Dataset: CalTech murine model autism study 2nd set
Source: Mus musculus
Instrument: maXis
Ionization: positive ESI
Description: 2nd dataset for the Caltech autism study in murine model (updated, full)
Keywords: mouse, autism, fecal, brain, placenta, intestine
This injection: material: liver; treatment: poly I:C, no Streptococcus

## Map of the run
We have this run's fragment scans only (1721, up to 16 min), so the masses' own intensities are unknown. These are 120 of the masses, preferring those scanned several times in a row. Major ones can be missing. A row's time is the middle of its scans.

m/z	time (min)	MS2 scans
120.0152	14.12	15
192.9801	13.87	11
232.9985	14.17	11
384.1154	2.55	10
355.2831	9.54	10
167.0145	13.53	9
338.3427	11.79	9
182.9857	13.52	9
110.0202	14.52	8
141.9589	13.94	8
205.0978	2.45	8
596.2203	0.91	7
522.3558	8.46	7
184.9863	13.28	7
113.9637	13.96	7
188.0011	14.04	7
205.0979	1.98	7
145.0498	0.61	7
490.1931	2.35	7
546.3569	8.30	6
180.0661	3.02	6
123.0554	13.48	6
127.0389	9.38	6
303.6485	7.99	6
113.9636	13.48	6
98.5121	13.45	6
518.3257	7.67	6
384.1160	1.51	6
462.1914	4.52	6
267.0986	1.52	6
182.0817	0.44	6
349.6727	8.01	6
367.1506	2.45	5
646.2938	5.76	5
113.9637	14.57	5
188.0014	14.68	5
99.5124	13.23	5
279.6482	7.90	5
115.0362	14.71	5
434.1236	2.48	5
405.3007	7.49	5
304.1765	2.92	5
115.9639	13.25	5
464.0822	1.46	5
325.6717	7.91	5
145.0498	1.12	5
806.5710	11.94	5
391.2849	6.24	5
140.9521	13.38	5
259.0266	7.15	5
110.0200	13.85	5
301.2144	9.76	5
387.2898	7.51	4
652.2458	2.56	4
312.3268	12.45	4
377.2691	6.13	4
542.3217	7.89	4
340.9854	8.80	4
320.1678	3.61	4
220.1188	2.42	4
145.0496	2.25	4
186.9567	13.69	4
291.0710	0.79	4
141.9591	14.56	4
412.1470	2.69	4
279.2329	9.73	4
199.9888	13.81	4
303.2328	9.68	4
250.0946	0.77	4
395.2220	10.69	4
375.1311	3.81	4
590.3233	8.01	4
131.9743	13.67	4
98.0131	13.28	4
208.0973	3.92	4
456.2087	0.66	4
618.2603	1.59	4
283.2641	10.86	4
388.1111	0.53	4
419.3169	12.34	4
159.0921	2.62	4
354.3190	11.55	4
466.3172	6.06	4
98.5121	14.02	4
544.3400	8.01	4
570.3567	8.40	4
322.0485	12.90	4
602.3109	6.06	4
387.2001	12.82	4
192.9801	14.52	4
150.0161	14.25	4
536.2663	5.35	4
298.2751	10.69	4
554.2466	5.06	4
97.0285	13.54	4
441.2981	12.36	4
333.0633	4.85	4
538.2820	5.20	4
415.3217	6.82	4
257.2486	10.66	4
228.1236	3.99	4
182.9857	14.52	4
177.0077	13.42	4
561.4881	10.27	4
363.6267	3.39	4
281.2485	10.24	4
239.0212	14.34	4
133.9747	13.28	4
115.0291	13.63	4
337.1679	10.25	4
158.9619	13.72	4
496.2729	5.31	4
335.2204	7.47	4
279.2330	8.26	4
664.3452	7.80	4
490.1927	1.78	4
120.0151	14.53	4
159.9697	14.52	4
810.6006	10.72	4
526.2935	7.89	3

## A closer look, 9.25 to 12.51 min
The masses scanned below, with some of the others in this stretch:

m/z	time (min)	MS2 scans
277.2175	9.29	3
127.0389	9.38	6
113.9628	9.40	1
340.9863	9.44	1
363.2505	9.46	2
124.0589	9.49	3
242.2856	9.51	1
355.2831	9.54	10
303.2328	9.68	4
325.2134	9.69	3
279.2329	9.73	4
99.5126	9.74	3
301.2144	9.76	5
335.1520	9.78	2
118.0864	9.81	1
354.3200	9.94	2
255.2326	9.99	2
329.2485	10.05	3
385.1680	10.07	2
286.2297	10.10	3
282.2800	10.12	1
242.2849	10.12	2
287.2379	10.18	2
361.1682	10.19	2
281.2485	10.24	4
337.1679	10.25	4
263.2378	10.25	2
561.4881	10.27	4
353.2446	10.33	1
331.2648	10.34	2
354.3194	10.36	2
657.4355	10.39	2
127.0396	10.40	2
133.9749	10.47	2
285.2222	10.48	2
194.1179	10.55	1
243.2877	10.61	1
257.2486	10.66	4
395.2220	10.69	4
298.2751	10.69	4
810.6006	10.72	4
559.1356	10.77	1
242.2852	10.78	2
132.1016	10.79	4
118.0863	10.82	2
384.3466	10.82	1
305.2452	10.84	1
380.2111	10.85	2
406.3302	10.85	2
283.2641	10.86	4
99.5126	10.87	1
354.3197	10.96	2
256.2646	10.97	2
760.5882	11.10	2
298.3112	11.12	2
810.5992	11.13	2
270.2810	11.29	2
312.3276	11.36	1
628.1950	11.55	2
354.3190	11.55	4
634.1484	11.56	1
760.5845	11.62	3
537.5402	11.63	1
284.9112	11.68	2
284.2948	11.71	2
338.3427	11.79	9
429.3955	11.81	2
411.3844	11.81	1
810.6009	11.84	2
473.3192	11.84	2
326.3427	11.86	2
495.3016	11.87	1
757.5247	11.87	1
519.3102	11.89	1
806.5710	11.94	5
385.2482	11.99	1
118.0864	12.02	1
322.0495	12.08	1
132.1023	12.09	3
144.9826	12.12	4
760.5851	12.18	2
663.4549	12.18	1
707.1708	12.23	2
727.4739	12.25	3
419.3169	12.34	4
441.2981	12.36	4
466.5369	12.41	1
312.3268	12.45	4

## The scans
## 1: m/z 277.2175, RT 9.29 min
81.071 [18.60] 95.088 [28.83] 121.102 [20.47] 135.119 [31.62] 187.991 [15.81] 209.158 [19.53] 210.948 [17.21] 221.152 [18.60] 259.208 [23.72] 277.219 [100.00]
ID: Neutral losses: H2O to 259.208. By mass alone: 121.102 C9H13+, 81.071 C6H9+.

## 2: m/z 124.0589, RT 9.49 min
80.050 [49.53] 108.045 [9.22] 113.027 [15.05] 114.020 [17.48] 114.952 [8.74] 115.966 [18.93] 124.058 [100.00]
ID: No confident match or formula.

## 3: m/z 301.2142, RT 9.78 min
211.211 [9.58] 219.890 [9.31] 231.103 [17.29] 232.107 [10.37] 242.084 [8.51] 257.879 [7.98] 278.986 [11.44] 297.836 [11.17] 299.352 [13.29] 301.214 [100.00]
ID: The ion is C18H30NaO2+. This ion alone may not settle the call.

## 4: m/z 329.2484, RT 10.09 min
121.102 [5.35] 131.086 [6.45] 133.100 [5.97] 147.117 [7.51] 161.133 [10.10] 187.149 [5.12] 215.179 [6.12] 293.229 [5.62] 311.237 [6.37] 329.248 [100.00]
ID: The ion is C22H33O2+.
Peaks:
- 121.102 C9H13+
- 131.086 C10H11+
- 147.117 C11H15+
- 161.133 C12H17+
- 187.149 C14H19+
- 215.179 C16H23+
- 311.237 C22H31O+ (H2O lost)
- 329.248 C22H33O2+ (precursor)

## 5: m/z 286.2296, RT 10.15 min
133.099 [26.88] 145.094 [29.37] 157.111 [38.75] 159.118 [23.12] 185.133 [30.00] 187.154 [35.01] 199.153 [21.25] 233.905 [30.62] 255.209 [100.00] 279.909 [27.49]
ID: By mass alone: 159.118 C12H15+.

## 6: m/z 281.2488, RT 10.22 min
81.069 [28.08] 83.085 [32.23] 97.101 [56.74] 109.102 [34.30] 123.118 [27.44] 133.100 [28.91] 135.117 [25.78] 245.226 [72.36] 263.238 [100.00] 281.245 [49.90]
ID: Probably FA 18:2, C18H32O2, as [M+H]+.
Peaks:
- 83.085 C6H11+
- 97.101 C7H13+
- 109.102 C8H13+
- 123.118 C9H15+
- 135.117 C10H15+
- 245.226 C18H29+ (2 H2O lost)
- 263.238 C18H31O+ (H2O lost)
- 281.245 C18H33O2+ (precursor)

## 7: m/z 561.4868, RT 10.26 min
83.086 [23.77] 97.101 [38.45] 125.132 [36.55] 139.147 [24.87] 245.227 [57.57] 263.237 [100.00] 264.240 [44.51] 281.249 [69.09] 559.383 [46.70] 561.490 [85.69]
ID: Appears at about the same time as scan 6, and together they fit one molecule, C18H32O2, as [M+H]+ there and [2M+H]+ here. The ion is then C36H65O4+.
Peaks:
- 83.086 C6H11+
- 97.101 C7H13+
- 125.132 C9H17+
- 139.147 C10H19+
- 245.227 C18H29+
- 263.237 C18H31O+
- 281.249 C18H33O2+
- 561.490 C36H65O4+ (precursor)

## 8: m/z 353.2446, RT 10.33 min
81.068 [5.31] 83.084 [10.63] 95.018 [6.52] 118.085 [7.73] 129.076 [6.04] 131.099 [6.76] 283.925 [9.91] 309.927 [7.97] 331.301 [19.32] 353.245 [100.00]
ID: The ion is C22H34NaO2+. This ion alone may not settle the call.

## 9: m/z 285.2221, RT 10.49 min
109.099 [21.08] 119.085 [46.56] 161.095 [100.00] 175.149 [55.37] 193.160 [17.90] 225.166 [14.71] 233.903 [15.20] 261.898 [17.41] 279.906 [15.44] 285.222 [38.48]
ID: The ion is C20H29O+.
Peaks:
- 119.085 C9H11+
- 161.095 C11H13O+
- 175.149 C13H19+
- 193.160 C13H21O+ (C7H8 lost)
- 285.222 C20H29O+ (precursor)
Structure candidates for C20H28O [M+H]+, most likely first:
- Coronarin E, C=C1CCC2C(C)(C)CCCC2(C)C1C=Cc1ccoc1, p=0.14
- C=CC1(C)CCC2(C)C(CCC3(C)C(=C)C(=O)C=CC32)C1, p=0.08
- CC1CC2C3CCC4=CC(=O)CCC4(C)C3=CCC2(C)C1, p=0.05
- other, p=0.73

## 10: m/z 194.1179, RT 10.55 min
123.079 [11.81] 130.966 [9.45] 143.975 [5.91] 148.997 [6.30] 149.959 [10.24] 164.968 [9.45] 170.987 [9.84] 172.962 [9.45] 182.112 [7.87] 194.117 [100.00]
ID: Tentative composition C11H16NO2+.

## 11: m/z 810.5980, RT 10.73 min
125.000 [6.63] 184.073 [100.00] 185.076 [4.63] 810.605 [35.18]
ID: Lipid: PC 38:4 (C46H84NO8P, [M+H]+).
Peaks:
- 125.000 C2H6O4P+
- 184.073 C5H15NO4P+
- 810.605 C46H85NO8P+ (precursor)

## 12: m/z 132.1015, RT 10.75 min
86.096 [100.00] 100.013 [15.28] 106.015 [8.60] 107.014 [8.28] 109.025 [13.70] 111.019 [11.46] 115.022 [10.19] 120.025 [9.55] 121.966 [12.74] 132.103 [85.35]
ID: C6H14NO2+; most likely C6H13NO2 as [M+H]+. No structure assigned. Class: Carboxylic acids and derivatives.
Peaks:
- 86.096 C5H12N+ (CH2O2 lost)
- 132.103 C6H14NO2+ (precursor)

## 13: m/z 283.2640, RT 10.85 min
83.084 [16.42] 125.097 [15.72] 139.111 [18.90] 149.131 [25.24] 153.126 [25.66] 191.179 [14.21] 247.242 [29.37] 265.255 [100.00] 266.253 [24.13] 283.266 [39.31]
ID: The ion is C18H35O2+.
Peaks:
- 125.097 C8H13O+
- 153.126 C10H17O+
- 247.242 C18H31+ (2 H2O lost)
- 265.255 C18H33O+ (H2O lost)
- 283.266 C18H35O2+ (precursor)

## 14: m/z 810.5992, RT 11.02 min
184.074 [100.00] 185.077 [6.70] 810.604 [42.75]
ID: phosphatidylcholine; PC 38:4; C46H84NO8P; [M+H]+.
Peaks:
- 184.074 C5H15NO4P+
- 810.604 C46H85NO8P+ (precursor)

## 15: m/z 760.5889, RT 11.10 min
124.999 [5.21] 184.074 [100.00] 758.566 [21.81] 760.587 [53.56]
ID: phosphatidylcholine; PC 34:1; C42H82NO8P; [M+H]+.
Peaks:
- 124.999 C2H6O4P+
- 184.074 C5H15NO4P+
- 760.587 C42H83NO8P+ (precursor)

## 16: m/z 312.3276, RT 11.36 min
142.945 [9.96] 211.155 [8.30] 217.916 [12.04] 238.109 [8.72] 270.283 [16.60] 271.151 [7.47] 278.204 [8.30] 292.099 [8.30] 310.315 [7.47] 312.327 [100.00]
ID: Tentative composition C20H42NO+. A better scan would help confirm this.

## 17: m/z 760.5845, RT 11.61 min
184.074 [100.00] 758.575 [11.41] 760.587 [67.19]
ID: Fragments are those of a phosphatidylcholine. Mass fits PC 34:1, C42H82NO8P, as [M+H]+.
Peaks:
- 184.074 C5H15NO4P+
- 760.587 C42H83NO8P+ (precursor)

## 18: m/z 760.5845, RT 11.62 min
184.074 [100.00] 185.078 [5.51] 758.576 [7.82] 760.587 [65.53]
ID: Level 3: PC 34:1 | C42H82NO8P | [M+H]+.
Peaks:
- 184.074 C5H15NO4P+
- 760.587 C42H83NO8P+ (precursor)

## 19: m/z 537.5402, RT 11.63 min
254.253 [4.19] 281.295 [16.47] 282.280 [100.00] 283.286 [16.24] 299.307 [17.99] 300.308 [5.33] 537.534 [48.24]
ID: C34H69N2O2+; most likely C34H68N2O2 as [M+H]+. No structure assigned. Class: Fatty Acyls.
Peaks:
- 281.295 C18H37N2+
- 282.280 C18H36NO+
- 299.307 C18H39N2O+
- 537.534 C34H69N2O2+ (precursor)
Structure candidates for C34H68N2O2 [M+H]+, most likely first:
- N-[2-(hexadecanoylamino)ethyl]hexadecanamide, CCCCCCCCCCCCCCCC(=O)NCCNC(=O)CCCCCCCCCCCCCCC, p=0.56
- other, p=0.44

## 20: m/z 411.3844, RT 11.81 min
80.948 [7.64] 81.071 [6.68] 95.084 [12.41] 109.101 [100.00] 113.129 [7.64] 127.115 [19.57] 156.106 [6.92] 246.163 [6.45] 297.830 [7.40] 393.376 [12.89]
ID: The ion is C26H51O3+.
Peaks:
- 81.071 C6H9+
- 109.101 C8H13+
- 393.376 C26H49O2+ (H2O lost)
Structure candidates for C26H50O3 [M+H]+, most likely first:
- 4-(oxolan-2-yl)butan-2-yl octadecanoate, CCCCCCCCCCCCCCCCCC(=O)OC(C)CCC1CCCO1, p=0.14
- octyl (Z,12R)-12-hydroxyoctadec-9-enoate, CCCCCCCCOC(=O)CCCCCCCC=CCC(O)CCCCCC, p=0.04
- other, p=0.82

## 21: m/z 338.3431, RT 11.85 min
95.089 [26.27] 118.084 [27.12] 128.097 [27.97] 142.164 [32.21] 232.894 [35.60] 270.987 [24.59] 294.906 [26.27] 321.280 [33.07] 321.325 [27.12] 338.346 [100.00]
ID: Tentative composition C22H44NO+. A better scan would help confirm this.

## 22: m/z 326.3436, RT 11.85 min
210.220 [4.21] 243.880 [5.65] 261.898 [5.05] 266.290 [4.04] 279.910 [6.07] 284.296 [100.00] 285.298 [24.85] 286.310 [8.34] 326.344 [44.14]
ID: Tentative composition C21H44NO+.
Peaks:
- 284.296 C18H38NO+ (C3H6 lost)
- 286.310 C18H40NO+ (C3H4 lost)
- 326.344 C21H44NO+ (precursor)

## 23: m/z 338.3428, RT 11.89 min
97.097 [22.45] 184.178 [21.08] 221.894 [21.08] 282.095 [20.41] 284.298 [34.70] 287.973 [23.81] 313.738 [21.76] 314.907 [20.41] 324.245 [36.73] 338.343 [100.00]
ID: Tentative composition C22H44NO+. A better scan would help confirm this.

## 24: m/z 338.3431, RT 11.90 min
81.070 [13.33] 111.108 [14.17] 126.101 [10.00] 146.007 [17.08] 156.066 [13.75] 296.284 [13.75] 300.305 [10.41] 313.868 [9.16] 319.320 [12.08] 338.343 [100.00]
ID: Tentative composition C22H44NO+. A better scan would help confirm this.

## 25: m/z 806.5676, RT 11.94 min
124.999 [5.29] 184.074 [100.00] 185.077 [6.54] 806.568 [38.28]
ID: C46H81NO8P+; most likely C46H80NO8P as [M+H]+. No structure assigned.
Peaks:
- 124.999 C2H6O4P+
- 184.074 C5H15NO4P+
- 806.568 C46H81NO8P+ (precursor)

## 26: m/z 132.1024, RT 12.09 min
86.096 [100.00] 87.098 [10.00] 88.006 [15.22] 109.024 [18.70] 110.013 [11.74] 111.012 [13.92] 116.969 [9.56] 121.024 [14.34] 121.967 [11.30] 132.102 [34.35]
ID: C6H14NO2+; most likely C6H13NO2 as [M+H]+. No structure assigned. Class: Carboxylic acids and derivatives. A better scan would help confirm this.
Peaks:
- 86.096 C5H12N+ (CH2O2 lost)
- 132.102 C6H14NO2+ (precursor)
Structure candidates for C6H13NO2 [M+H]+, most likely first:
- Leucine, CC(C)CC(N)C(=O)O, p=0.20
- Isoleucine, CCC(C)C(N)C(=O)O, p=0.05
- other, p=0.75

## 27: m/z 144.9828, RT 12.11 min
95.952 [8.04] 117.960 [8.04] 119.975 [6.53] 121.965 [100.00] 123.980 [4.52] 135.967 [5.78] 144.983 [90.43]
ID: Likely inorganic or metal-containing ion.

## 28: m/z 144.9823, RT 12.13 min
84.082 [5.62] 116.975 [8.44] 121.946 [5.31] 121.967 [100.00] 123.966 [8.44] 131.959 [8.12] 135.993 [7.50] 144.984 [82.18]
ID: Likely inorganic or metal-containing ion.

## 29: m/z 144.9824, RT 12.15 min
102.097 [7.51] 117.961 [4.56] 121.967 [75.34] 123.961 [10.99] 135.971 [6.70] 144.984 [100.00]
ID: Likely inorganic or metal-containing ion.

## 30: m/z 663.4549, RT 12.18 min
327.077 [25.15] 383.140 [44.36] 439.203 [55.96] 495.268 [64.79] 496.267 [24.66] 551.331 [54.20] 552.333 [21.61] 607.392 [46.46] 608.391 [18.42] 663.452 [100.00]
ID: [M+H]+, C42H63O4P, CC(C)(C)c1ccc(OP(=O)(Oc2ccc(C(C)(C)C)cc2C(C)(C)C)Oc2ccc(C(C)(C)C)cc2C(C)(C)C)c(C(C)(C)C)c1, Tris(2,4-di-tert-butylphenyl)phosphate [level 2]. Class: Organic acids and derivatives / Organic phosphoric acids and derivatives.
Peaks:
- 327.077 C18H16O4P+
- 383.140 C22H24O4P+
- 439.203 C26H32O4P+
- 495.268 C30H40O4P+
- 551.331 C34H48O4P+
- 607.392 C38H56O4P+ (C4H8 lost)
- 663.452 C42H64O4P+ (precursor)

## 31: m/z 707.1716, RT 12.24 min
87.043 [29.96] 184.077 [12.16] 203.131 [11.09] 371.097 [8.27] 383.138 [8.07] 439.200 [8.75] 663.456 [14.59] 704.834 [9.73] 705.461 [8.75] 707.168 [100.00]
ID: By mass alone: 87.043 C4H7O2+.

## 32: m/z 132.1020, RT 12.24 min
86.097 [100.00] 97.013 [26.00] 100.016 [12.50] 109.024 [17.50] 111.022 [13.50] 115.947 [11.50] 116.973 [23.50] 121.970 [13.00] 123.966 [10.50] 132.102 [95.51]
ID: The ion is C6H14NO2+. A better scan would help confirm this.

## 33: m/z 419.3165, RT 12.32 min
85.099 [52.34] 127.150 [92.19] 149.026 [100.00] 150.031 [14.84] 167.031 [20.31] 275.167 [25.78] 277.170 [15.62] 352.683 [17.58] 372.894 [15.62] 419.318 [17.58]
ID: The ion is C26H43O4+. Some main peaks are unassigned, so the spectrum may be mixed.

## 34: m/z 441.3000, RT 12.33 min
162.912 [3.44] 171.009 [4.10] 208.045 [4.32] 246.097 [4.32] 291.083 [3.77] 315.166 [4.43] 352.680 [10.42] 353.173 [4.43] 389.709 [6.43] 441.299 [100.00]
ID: Tentative composition C26H42NaO4+. This ion alone may not settle the call.

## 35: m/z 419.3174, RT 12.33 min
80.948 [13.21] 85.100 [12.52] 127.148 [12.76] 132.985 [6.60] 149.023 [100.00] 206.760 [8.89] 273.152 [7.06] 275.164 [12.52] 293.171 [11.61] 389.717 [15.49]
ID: C26H43O4+; most likely C26H42O4 as [M+H]+. No structure assigned.
Peaks:
- 85.100 C6H13+
- 127.148 C9H19+
- 149.023 C8H5O3+
- 275.164 C17H23O3+
Structure candidates for C26H42O4 [M+H]+, most likely first:
- Diisononyl phthalate, CC(C)CCCCCCOC(=O)c1ccccc1C(=O)OCCCCCCC(C)C, p=0.19
- Octyl decyl phthalate, CCCCCCCCCCOC(=O)c1ccccc1C(=O)OCCCCCCCC, p=0.04
- Dinonyl phthalate, CCCCCCCCCOC(=O)c1ccccc1C(=O)OCCCCCCCCC, p=0.03
- other, p=0.74

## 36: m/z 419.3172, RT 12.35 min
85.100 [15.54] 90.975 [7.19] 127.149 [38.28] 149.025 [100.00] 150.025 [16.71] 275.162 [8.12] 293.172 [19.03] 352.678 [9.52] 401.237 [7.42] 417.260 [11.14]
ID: The ion is C26H43O4+. A better scan would help confirm this. Some main peaks are unassigned, so the spectrum may be mixed.

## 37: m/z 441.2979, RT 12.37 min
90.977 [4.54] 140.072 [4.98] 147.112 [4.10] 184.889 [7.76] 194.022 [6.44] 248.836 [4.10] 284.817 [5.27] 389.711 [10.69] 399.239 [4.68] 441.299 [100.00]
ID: Comes out with scan 35, and together they fit one molecule, C26H42O4, as [M+H]+ there and [M+Na]+ here. The ion is then C26H42NaO4+.

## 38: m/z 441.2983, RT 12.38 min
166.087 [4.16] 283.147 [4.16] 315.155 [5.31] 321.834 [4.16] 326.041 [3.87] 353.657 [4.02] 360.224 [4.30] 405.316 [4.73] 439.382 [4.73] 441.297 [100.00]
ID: Appears at about the same time as scan 35, and together they fit one molecule, C26H42O4, as [M+H]+ there and [M+Na]+ here. The ion is then C26H42NaO4+.

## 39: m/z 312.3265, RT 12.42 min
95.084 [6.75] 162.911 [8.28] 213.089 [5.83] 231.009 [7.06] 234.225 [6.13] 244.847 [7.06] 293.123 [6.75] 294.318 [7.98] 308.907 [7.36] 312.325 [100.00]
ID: Tentative composition C20H42NO+.

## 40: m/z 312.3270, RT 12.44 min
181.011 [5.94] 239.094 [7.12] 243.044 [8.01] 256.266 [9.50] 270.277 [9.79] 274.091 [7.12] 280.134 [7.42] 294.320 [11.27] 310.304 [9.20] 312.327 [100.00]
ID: Tentative composition C20H42NO+.

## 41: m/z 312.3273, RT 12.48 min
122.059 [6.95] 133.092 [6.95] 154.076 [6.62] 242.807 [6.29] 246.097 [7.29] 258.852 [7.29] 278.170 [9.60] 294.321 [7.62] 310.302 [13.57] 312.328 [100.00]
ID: Tentative composition C20H42NO+. A better scan would help confirm this.

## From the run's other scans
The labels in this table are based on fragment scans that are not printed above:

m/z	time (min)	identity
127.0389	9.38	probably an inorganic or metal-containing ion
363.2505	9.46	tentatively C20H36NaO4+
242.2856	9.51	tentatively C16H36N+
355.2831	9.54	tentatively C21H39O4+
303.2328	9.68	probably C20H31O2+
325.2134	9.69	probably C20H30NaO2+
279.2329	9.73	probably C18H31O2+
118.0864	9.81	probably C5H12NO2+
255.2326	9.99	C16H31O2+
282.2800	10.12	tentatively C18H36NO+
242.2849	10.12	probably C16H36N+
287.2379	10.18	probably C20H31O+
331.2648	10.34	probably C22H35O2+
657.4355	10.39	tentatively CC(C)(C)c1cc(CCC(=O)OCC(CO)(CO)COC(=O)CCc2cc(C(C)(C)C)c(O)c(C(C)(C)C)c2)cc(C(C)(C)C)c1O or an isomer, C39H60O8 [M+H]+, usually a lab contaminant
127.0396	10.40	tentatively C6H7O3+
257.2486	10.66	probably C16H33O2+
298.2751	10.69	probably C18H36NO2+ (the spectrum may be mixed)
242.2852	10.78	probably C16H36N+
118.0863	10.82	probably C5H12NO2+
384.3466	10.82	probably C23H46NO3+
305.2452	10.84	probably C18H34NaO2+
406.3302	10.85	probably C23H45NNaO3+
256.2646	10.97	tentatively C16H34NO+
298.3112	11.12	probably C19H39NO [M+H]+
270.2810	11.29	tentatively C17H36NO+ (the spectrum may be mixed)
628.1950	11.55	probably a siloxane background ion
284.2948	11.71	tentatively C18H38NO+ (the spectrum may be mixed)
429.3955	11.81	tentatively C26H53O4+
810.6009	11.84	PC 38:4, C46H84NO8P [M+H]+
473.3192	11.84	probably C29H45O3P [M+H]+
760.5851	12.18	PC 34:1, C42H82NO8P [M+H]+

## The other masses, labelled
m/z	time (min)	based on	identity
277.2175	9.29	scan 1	not assigned
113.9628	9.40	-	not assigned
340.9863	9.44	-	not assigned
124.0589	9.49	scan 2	not assigned
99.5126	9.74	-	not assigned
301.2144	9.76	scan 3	probably C18H30NaO2+
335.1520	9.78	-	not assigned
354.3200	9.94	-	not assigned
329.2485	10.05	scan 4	C22H33O2+
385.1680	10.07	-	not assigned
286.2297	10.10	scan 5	not assigned
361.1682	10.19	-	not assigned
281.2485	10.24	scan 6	likely FA 18:2, C18H32O2 [M+H]+
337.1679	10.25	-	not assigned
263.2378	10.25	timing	probably [M+H-H2O]+ of the molecule that gives 281.2485 (likely FA 18:2)
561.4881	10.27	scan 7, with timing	probably [2M+H]+ of the molecule that gives 281.2485 (likely FA 18:2)
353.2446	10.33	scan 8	probably C22H34NaO2+
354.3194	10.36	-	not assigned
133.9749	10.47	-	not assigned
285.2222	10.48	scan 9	C20H29O+
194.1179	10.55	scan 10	tentatively C11H16NO2+
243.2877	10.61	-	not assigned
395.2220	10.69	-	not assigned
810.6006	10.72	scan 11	PC 38:4, C46H84NO8P [M+H]+
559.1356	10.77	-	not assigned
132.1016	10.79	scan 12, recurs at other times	probably C6H13NO2 [M+H]+ (perhaps background, or a peak's tail)
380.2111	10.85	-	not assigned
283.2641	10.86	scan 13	C18H35O2+
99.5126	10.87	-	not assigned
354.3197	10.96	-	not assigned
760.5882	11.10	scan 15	PC 34:1, C42H82NO8P [M+H]+
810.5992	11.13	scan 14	PC 38:4, C46H84NO8P [M+H]+
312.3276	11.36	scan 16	tentatively C20H42NO+
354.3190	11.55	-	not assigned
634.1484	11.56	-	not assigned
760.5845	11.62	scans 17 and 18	PC 34:1, C42H82NO8P [M+H]+
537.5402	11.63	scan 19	probably C34H68N2O2 [M+H]+
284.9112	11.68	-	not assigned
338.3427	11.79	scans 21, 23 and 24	tentatively C22H44NO+
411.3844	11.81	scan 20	C26H51O3+
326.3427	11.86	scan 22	tentatively C21H44NO+
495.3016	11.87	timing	probably [M+Na]+ of the molecule that gives 473.3192 (C29H45O3P)
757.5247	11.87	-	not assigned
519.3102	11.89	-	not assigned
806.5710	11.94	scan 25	probably C46H80NO8P [M+H]+
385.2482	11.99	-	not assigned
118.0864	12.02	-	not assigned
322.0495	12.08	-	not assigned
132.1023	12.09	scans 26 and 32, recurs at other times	probably C6H13NO2 [M+H]+ (perhaps background, or a peak's tail)
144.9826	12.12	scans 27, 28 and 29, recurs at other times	probably an inorganic or metal-containing ion (perhaps background, or a peak's tail)
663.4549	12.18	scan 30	putatively Tris(2,4-di-tert-butylphenyl)phosphate, C42H63O4P [M+H]+, usually a lab contaminant
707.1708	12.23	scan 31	not assigned
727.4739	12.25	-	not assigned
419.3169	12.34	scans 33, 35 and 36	probably C26H42O4 [M+H]+
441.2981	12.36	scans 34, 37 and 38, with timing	probably [M+Na]+ of the molecule that gives 419.3169 (C26H42O4)
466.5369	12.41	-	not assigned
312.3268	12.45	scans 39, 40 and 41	tentatively C20H42NO+

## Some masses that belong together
- At 10.24 min, 3 masses probably come from one molecule, likely FA 18:2 (C18H32O2): 281.2485 [M+H]+, 263.2378 [M+H-H2O]+ and 561.4881 [2M+H]+.
- At 11.84 min, 2 masses probably come from one molecule, C29H45O3P: 473.3192 [M+H]+ and 495.3016 [M+Na]+.
- At 12.34 min, 2 masses probably come from one molecule, C26H42O4: 419.3169 [M+H]+ and 441.2981 [M+Na]+.